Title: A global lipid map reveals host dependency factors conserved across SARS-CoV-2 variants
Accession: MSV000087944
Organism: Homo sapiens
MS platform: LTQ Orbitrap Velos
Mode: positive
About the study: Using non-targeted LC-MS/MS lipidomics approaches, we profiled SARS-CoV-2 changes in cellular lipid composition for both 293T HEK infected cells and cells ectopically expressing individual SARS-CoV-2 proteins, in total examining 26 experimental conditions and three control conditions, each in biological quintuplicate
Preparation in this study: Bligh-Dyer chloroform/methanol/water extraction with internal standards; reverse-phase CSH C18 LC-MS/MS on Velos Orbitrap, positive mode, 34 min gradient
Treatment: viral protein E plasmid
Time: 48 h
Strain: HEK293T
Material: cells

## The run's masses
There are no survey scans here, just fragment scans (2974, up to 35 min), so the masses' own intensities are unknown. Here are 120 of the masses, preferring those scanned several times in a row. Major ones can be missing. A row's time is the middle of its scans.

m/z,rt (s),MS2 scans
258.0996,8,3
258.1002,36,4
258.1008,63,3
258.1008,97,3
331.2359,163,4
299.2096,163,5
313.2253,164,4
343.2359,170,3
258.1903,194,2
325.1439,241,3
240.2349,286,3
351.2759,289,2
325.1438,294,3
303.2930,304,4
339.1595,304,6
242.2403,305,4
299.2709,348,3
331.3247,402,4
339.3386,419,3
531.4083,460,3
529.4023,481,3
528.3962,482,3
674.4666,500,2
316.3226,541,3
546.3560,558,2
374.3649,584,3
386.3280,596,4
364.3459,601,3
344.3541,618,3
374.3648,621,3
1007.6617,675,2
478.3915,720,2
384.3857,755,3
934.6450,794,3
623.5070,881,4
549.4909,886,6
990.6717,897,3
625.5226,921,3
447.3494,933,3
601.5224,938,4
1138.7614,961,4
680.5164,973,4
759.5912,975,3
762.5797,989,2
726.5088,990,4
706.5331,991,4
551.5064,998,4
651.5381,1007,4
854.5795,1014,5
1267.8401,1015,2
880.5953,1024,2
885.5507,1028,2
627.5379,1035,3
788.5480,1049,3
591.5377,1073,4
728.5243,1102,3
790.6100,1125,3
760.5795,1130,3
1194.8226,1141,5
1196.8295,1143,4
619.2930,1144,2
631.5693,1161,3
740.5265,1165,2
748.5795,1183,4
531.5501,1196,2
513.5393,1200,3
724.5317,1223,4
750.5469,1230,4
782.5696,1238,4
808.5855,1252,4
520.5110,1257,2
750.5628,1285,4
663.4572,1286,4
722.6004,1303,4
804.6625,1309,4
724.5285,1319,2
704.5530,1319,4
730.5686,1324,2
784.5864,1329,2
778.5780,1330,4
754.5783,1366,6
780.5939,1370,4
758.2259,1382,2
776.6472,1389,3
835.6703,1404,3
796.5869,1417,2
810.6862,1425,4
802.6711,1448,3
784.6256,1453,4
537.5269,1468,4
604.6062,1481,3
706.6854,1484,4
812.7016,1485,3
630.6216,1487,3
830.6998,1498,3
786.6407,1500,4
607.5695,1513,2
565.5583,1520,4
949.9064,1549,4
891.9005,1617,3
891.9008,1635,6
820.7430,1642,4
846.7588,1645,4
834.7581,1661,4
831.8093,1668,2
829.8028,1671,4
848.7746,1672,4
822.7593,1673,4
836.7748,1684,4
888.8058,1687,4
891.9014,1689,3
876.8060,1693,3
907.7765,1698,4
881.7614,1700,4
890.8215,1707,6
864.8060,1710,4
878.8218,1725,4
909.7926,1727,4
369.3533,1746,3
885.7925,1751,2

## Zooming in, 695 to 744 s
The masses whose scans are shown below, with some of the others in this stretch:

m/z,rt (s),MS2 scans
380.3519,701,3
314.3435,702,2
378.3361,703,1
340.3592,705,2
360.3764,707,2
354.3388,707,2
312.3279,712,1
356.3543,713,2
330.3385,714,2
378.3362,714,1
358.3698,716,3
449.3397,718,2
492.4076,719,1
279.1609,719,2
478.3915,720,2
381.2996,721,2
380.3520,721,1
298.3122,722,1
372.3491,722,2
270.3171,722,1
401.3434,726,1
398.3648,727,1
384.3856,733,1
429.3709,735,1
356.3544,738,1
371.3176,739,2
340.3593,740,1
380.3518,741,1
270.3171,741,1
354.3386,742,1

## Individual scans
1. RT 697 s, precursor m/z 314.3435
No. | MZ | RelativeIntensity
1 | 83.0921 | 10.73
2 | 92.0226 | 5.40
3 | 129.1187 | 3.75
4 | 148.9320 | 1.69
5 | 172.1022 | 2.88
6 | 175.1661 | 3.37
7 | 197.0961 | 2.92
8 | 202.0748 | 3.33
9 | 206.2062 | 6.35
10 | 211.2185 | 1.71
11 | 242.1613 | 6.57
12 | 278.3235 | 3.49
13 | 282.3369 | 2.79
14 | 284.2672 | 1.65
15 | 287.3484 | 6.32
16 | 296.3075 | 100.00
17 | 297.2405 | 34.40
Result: Best ion formula, uncertain: C20H44NO+. This scan alone may not settle the call.

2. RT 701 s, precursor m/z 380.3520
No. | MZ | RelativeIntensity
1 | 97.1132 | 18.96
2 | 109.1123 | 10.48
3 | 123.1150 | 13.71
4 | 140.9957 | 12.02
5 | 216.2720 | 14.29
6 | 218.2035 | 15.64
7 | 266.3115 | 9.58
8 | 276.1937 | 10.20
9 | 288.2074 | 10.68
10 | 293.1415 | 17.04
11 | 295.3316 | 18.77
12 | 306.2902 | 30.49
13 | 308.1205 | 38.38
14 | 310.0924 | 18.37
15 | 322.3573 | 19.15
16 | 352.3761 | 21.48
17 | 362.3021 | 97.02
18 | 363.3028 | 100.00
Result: Ion formula C22H47NNaO2+; adduct and structure open. Another ion of the same compound would help confirm this. Much of the strong signal is not assigned to this ion.

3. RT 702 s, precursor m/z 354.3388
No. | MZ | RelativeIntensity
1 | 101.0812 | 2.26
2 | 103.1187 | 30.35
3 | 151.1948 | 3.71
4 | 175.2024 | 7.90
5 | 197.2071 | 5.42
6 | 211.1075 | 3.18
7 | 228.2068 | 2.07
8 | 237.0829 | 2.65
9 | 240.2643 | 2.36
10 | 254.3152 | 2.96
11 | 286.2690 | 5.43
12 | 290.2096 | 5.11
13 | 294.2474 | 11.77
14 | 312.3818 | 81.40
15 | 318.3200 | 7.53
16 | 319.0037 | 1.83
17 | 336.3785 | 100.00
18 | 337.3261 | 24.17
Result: Best ion formula, uncertain: C22H44NO2+. This scan alone may not settle the call. Much of the strong signal is not assigned to this ion.

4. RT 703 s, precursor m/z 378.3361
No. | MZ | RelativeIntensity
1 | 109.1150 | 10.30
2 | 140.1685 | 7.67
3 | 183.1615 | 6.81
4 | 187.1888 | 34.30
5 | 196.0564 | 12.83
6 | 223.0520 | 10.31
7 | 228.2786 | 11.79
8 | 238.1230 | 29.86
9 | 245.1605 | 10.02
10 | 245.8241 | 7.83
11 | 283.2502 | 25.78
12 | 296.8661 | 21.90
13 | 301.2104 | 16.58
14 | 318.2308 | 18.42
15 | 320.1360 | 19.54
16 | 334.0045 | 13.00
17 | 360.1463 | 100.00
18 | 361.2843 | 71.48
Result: Ion formula C22H45NNaO2+; adduct and structure open. Another ion of the same compound would help confirm this. Much of the strong signal is not assigned to this ion.

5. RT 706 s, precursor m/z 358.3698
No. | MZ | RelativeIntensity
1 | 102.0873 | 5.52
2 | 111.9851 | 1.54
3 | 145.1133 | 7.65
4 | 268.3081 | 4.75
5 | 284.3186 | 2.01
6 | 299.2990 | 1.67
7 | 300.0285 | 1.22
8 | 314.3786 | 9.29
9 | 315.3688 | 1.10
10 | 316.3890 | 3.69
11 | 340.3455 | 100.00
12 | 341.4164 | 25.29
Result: Ion formula C22H48NO2+; adduct and structure open. This scan alone may not settle the call.

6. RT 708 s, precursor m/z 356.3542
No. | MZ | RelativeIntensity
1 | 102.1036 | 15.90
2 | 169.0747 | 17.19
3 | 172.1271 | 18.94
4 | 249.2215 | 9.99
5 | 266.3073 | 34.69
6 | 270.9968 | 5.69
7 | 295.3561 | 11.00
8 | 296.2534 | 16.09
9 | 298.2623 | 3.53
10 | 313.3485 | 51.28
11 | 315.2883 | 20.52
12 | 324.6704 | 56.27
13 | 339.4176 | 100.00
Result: Losses from the precursor: HNCO to 313.3485. Ion formula C22H46NO2+; adduct and structure open.

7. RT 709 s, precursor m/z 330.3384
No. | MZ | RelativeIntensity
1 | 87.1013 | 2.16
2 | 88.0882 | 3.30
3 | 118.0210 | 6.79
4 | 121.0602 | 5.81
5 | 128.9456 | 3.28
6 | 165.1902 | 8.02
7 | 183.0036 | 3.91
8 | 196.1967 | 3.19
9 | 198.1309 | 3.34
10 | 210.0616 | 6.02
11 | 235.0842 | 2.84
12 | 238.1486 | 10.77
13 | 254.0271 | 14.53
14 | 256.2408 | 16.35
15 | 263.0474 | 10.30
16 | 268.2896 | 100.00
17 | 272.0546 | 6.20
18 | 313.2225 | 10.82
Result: Best ion formula, uncertain: C20H44NO2+. Much of the strong signal is not assigned to this ion.

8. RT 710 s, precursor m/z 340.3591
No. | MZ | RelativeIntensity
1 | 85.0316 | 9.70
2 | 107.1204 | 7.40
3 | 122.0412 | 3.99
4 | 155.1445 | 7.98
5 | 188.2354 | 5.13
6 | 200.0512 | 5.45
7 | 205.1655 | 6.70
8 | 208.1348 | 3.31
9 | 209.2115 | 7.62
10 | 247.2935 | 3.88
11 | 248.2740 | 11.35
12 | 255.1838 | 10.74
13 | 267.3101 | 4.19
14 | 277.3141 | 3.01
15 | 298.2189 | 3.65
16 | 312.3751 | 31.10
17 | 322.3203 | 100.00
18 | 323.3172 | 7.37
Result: Best ion formula, uncertain: C22H46NO+. This scan alone may not settle the call.

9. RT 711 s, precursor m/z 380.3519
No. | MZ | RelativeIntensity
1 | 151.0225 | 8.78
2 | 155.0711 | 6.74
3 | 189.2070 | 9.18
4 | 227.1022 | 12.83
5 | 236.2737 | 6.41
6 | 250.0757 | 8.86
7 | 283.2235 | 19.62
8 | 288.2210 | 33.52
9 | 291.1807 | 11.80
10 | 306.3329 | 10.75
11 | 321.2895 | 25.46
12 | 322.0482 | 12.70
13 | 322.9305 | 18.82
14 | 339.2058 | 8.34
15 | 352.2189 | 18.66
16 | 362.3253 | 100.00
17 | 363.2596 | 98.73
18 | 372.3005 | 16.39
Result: Ion formula C22H47NNaO2+; adduct and structure open. Another ion of the same compound would help confirm this. Much of the strong signal is not assigned to this ion.

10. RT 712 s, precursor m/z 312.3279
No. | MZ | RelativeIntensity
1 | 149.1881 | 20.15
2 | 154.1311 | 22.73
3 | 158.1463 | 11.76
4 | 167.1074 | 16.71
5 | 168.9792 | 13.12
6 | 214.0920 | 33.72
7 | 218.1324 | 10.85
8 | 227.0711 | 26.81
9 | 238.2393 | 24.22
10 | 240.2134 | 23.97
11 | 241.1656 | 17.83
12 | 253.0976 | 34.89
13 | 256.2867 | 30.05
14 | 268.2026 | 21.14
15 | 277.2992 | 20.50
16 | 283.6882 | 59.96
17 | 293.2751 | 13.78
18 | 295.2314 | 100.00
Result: Best ion formula, uncertain: C20H42NO+. This scan alone may not settle the call. Much of the strong signal is not assigned to this ion.

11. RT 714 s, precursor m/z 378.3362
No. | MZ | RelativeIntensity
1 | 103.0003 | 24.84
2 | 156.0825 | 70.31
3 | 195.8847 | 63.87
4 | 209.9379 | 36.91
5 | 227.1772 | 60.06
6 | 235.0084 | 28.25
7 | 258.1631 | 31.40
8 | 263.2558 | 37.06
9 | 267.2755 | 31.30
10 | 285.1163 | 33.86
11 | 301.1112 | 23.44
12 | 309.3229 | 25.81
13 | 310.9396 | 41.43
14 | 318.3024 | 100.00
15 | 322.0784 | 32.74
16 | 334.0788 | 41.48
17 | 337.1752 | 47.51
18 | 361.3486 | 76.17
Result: Ion formula C22H45NNaO2+; adduct and structure open. Another ion of the same compound would help confirm this. Much of the strong signal is not assigned to this ion.

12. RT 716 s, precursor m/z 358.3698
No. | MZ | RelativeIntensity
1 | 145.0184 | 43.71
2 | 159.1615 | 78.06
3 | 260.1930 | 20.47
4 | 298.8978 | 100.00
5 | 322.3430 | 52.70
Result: Ion formula C22H48NO2+; adduct and structure open.

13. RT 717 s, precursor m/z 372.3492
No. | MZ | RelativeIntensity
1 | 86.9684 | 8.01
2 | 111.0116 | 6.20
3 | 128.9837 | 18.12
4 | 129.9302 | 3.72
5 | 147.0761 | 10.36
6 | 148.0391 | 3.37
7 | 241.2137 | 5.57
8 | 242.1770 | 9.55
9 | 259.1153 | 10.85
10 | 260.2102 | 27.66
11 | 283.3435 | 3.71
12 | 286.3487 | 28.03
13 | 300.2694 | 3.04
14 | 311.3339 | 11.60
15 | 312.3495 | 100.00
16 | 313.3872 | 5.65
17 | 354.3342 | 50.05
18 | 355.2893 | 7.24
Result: Losses from the precursor: C3H2O3 to 286.3487. Best ion formula, uncertain: C22H46NO3+.

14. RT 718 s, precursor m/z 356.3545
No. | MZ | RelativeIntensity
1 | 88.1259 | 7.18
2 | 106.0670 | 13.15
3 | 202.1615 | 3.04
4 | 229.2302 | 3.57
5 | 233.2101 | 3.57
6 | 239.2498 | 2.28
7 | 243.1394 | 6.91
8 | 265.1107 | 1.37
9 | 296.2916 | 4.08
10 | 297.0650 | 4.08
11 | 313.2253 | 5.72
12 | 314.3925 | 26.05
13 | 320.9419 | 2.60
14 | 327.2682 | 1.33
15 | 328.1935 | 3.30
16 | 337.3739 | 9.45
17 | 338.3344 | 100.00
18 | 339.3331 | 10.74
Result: Best ion formula, uncertain: C22H46NO2+. Much of the strong signal is not assigned to this ion.

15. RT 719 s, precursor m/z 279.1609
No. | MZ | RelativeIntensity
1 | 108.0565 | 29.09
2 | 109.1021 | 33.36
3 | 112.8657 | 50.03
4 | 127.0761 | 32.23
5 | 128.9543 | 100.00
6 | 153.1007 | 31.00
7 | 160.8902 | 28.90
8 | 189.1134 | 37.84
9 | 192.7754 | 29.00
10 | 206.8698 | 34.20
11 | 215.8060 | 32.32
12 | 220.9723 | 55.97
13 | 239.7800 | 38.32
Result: Ion formula C16H23O4+; adduct and structure open. This scan alone may not settle the call.

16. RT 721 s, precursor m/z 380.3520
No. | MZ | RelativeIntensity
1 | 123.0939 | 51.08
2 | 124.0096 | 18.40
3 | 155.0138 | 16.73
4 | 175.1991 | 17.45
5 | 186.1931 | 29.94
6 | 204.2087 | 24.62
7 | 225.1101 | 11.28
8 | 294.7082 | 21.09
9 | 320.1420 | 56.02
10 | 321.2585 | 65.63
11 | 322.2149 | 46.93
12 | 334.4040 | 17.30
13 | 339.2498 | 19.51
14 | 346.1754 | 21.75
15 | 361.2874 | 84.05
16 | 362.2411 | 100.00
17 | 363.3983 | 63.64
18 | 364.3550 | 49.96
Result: Best ion formula, uncertain: C22H47NNaO2+. Another ion of the same compound would help confirm this. Much of the strong signal is not assigned to this ion.

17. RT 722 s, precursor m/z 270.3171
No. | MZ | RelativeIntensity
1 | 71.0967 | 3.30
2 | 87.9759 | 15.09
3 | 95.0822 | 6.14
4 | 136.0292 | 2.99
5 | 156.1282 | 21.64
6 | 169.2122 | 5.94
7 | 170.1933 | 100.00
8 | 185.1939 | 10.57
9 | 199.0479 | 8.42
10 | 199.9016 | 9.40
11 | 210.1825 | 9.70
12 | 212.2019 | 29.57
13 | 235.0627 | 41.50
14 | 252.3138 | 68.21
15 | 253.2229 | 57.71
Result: Best ion formula, uncertain: C18H40N+. Much of the strong signal is not assigned to this ion.

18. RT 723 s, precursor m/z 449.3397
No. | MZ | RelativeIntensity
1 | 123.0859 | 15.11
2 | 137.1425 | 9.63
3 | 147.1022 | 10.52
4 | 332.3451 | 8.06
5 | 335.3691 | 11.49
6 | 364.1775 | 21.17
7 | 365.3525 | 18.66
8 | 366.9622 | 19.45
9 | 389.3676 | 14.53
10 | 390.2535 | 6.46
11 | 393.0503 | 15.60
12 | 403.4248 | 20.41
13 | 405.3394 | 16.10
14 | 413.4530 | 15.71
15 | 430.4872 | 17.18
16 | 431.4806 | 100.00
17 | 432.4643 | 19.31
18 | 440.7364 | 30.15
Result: Best ion formula, uncertain: C26H45N2O4+. This scan alone may not settle the call. Much of the strong signal is not assigned to this ion.

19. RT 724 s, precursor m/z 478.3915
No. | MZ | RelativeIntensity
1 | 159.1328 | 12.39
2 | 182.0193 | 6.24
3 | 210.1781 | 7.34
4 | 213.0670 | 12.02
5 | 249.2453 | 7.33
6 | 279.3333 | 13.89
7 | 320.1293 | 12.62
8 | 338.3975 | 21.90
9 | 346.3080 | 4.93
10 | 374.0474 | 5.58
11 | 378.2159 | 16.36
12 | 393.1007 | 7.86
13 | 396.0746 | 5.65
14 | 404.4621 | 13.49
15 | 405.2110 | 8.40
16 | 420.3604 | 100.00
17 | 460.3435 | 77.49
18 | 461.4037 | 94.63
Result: Best ion formula, uncertain: C29H52NO4+. Much of the strong signal is not assigned to this ion.

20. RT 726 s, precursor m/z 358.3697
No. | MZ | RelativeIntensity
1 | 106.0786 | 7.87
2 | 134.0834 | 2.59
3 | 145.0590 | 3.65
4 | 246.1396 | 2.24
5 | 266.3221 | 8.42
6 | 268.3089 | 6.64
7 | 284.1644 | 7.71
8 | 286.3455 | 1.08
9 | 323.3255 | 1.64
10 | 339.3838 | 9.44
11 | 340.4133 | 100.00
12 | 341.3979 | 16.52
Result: Best ion formula, uncertain: C22H48NO2+. Much of the strong signal is not assigned to this ion.

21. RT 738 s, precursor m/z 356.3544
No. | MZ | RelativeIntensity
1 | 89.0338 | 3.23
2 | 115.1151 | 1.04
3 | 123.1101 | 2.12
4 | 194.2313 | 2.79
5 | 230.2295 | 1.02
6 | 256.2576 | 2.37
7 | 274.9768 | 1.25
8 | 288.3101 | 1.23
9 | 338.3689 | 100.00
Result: Best ion formula, uncertain: C22H46NO2+. Much of the strong signal is not assigned to this ion.

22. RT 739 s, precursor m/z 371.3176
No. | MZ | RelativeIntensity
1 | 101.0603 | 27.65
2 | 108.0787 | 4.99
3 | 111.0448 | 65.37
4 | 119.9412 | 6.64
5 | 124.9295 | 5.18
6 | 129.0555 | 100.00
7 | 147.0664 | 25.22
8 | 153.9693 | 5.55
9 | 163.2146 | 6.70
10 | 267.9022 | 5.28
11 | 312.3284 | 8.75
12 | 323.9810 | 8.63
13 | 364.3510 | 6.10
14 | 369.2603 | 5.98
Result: Peaks explained: 129.0555 C6H9O3+, 111.0448 C6H7O2+, 101.0603 C5H9O2+. [M+H]+ of C22H42O4, probably Di(2-ethylhexyl) adipate, CCCCC(CC)COC(=O)CCCCC(=O)OCC(CC)CCCC. (p = 0.74). Likely class: Fatty Acyls.
Chance of each structure for C22H42O4 [M+H]+: Di(2-ethylhexyl) adipate, CCCCC(CC)COC(=O)CCCCC(=O)OCC(CC)CCCC 0.74; Dioctyl adipate, CCCCCCCCOC(=O)CCCCC(=O)OCCCCCCCC 0.07; other 0.19

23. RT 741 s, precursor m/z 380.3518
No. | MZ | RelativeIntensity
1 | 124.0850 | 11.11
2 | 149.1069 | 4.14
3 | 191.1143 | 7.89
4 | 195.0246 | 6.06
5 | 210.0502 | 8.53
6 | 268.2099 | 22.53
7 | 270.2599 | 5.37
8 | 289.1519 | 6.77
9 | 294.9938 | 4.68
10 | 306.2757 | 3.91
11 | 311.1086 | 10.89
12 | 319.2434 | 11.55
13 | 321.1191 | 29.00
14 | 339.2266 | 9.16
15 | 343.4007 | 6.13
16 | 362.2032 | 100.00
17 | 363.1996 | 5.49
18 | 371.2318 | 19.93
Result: Best ion formula, uncertain: C22H47NNaO2+. Another ion of the same compound would help confirm this. Much of the strong signal is not assigned to this ion.

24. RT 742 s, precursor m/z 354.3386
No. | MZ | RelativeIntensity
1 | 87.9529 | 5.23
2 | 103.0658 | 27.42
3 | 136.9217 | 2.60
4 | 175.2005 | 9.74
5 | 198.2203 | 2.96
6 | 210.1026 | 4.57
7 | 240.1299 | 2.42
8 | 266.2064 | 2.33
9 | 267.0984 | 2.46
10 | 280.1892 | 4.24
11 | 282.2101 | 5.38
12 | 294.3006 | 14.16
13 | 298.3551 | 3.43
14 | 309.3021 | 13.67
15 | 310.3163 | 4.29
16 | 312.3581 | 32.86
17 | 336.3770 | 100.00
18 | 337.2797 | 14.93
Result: Best ion formula, uncertain: C22H44NO2+. Much of the strong signal is not assigned to this ion.

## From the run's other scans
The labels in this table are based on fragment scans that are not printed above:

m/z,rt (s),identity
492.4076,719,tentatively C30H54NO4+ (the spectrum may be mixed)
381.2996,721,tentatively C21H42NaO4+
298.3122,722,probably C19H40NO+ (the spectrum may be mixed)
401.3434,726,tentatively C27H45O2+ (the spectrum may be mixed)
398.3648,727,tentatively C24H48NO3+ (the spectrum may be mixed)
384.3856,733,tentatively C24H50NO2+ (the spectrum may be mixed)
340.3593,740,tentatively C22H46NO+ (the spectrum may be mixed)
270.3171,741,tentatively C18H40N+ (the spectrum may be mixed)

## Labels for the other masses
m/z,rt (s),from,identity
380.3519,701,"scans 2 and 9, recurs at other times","probably C22H47NNaO2+ (the spectrum may be mixed) (perhaps background, or a peak's tail)"
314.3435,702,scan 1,tentatively C20H44NO+
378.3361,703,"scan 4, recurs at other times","probably C22H45NNaO2+ (the spectrum may be mixed) (perhaps background, or a peak's tail)"
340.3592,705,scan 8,tentatively C22H46NO+
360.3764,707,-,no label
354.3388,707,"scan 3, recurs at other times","tentatively C22H44NO2+ (the spectrum may be mixed) (perhaps background, or a peak's tail)"
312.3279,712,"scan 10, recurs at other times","tentatively C20H42NO+ (the spectrum may be mixed) (perhaps background, or a peak's tail)"
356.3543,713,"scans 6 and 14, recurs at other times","probably C22H46NO2+ (perhaps background, or a peak's tail)"
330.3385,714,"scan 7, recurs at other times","tentatively C20H44NO2+ (the spectrum may be mixed) (perhaps background, or a peak's tail)"
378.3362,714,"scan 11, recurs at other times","probably C22H45NNaO2+ (the spectrum may be mixed) (perhaps background, or a peak's tail)"
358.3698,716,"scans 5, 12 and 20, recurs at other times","probably C22H48NO2+ (perhaps background, or a peak's tail)"
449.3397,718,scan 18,tentatively C26H45N2O4+ (the spectrum may be mixed)
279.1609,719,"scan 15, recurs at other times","probably C16H23O4+ (perhaps background, or a peak's tail)"
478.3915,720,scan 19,tentatively C29H52NO4+ (the spectrum may be mixed)
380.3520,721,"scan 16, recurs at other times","tentatively C22H47NNaO2+ (the spectrum may be mixed) (perhaps background, or a peak's tail)"
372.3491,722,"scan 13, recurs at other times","tentatively C22H46NO3+ (perhaps background, or a peak's tail)"
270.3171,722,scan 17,tentatively C18H40N+ (the spectrum may be mixed)
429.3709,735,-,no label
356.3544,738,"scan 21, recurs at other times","tentatively C22H46NO2+ (the spectrum may be mixed) (perhaps background, or a peak's tail)"
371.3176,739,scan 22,"likely Di(2-ethylhexyl) adipate, C22H42O4 [M+H]+, usually a lab contaminant"
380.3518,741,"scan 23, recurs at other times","tentatively C22H47NNaO2+ (the spectrum may be mixed) (perhaps background, or a peak's tail)"
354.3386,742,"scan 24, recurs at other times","tentatively C22H44NO2+ (the spectrum may be mixed) (perhaps background, or a peak's tail)"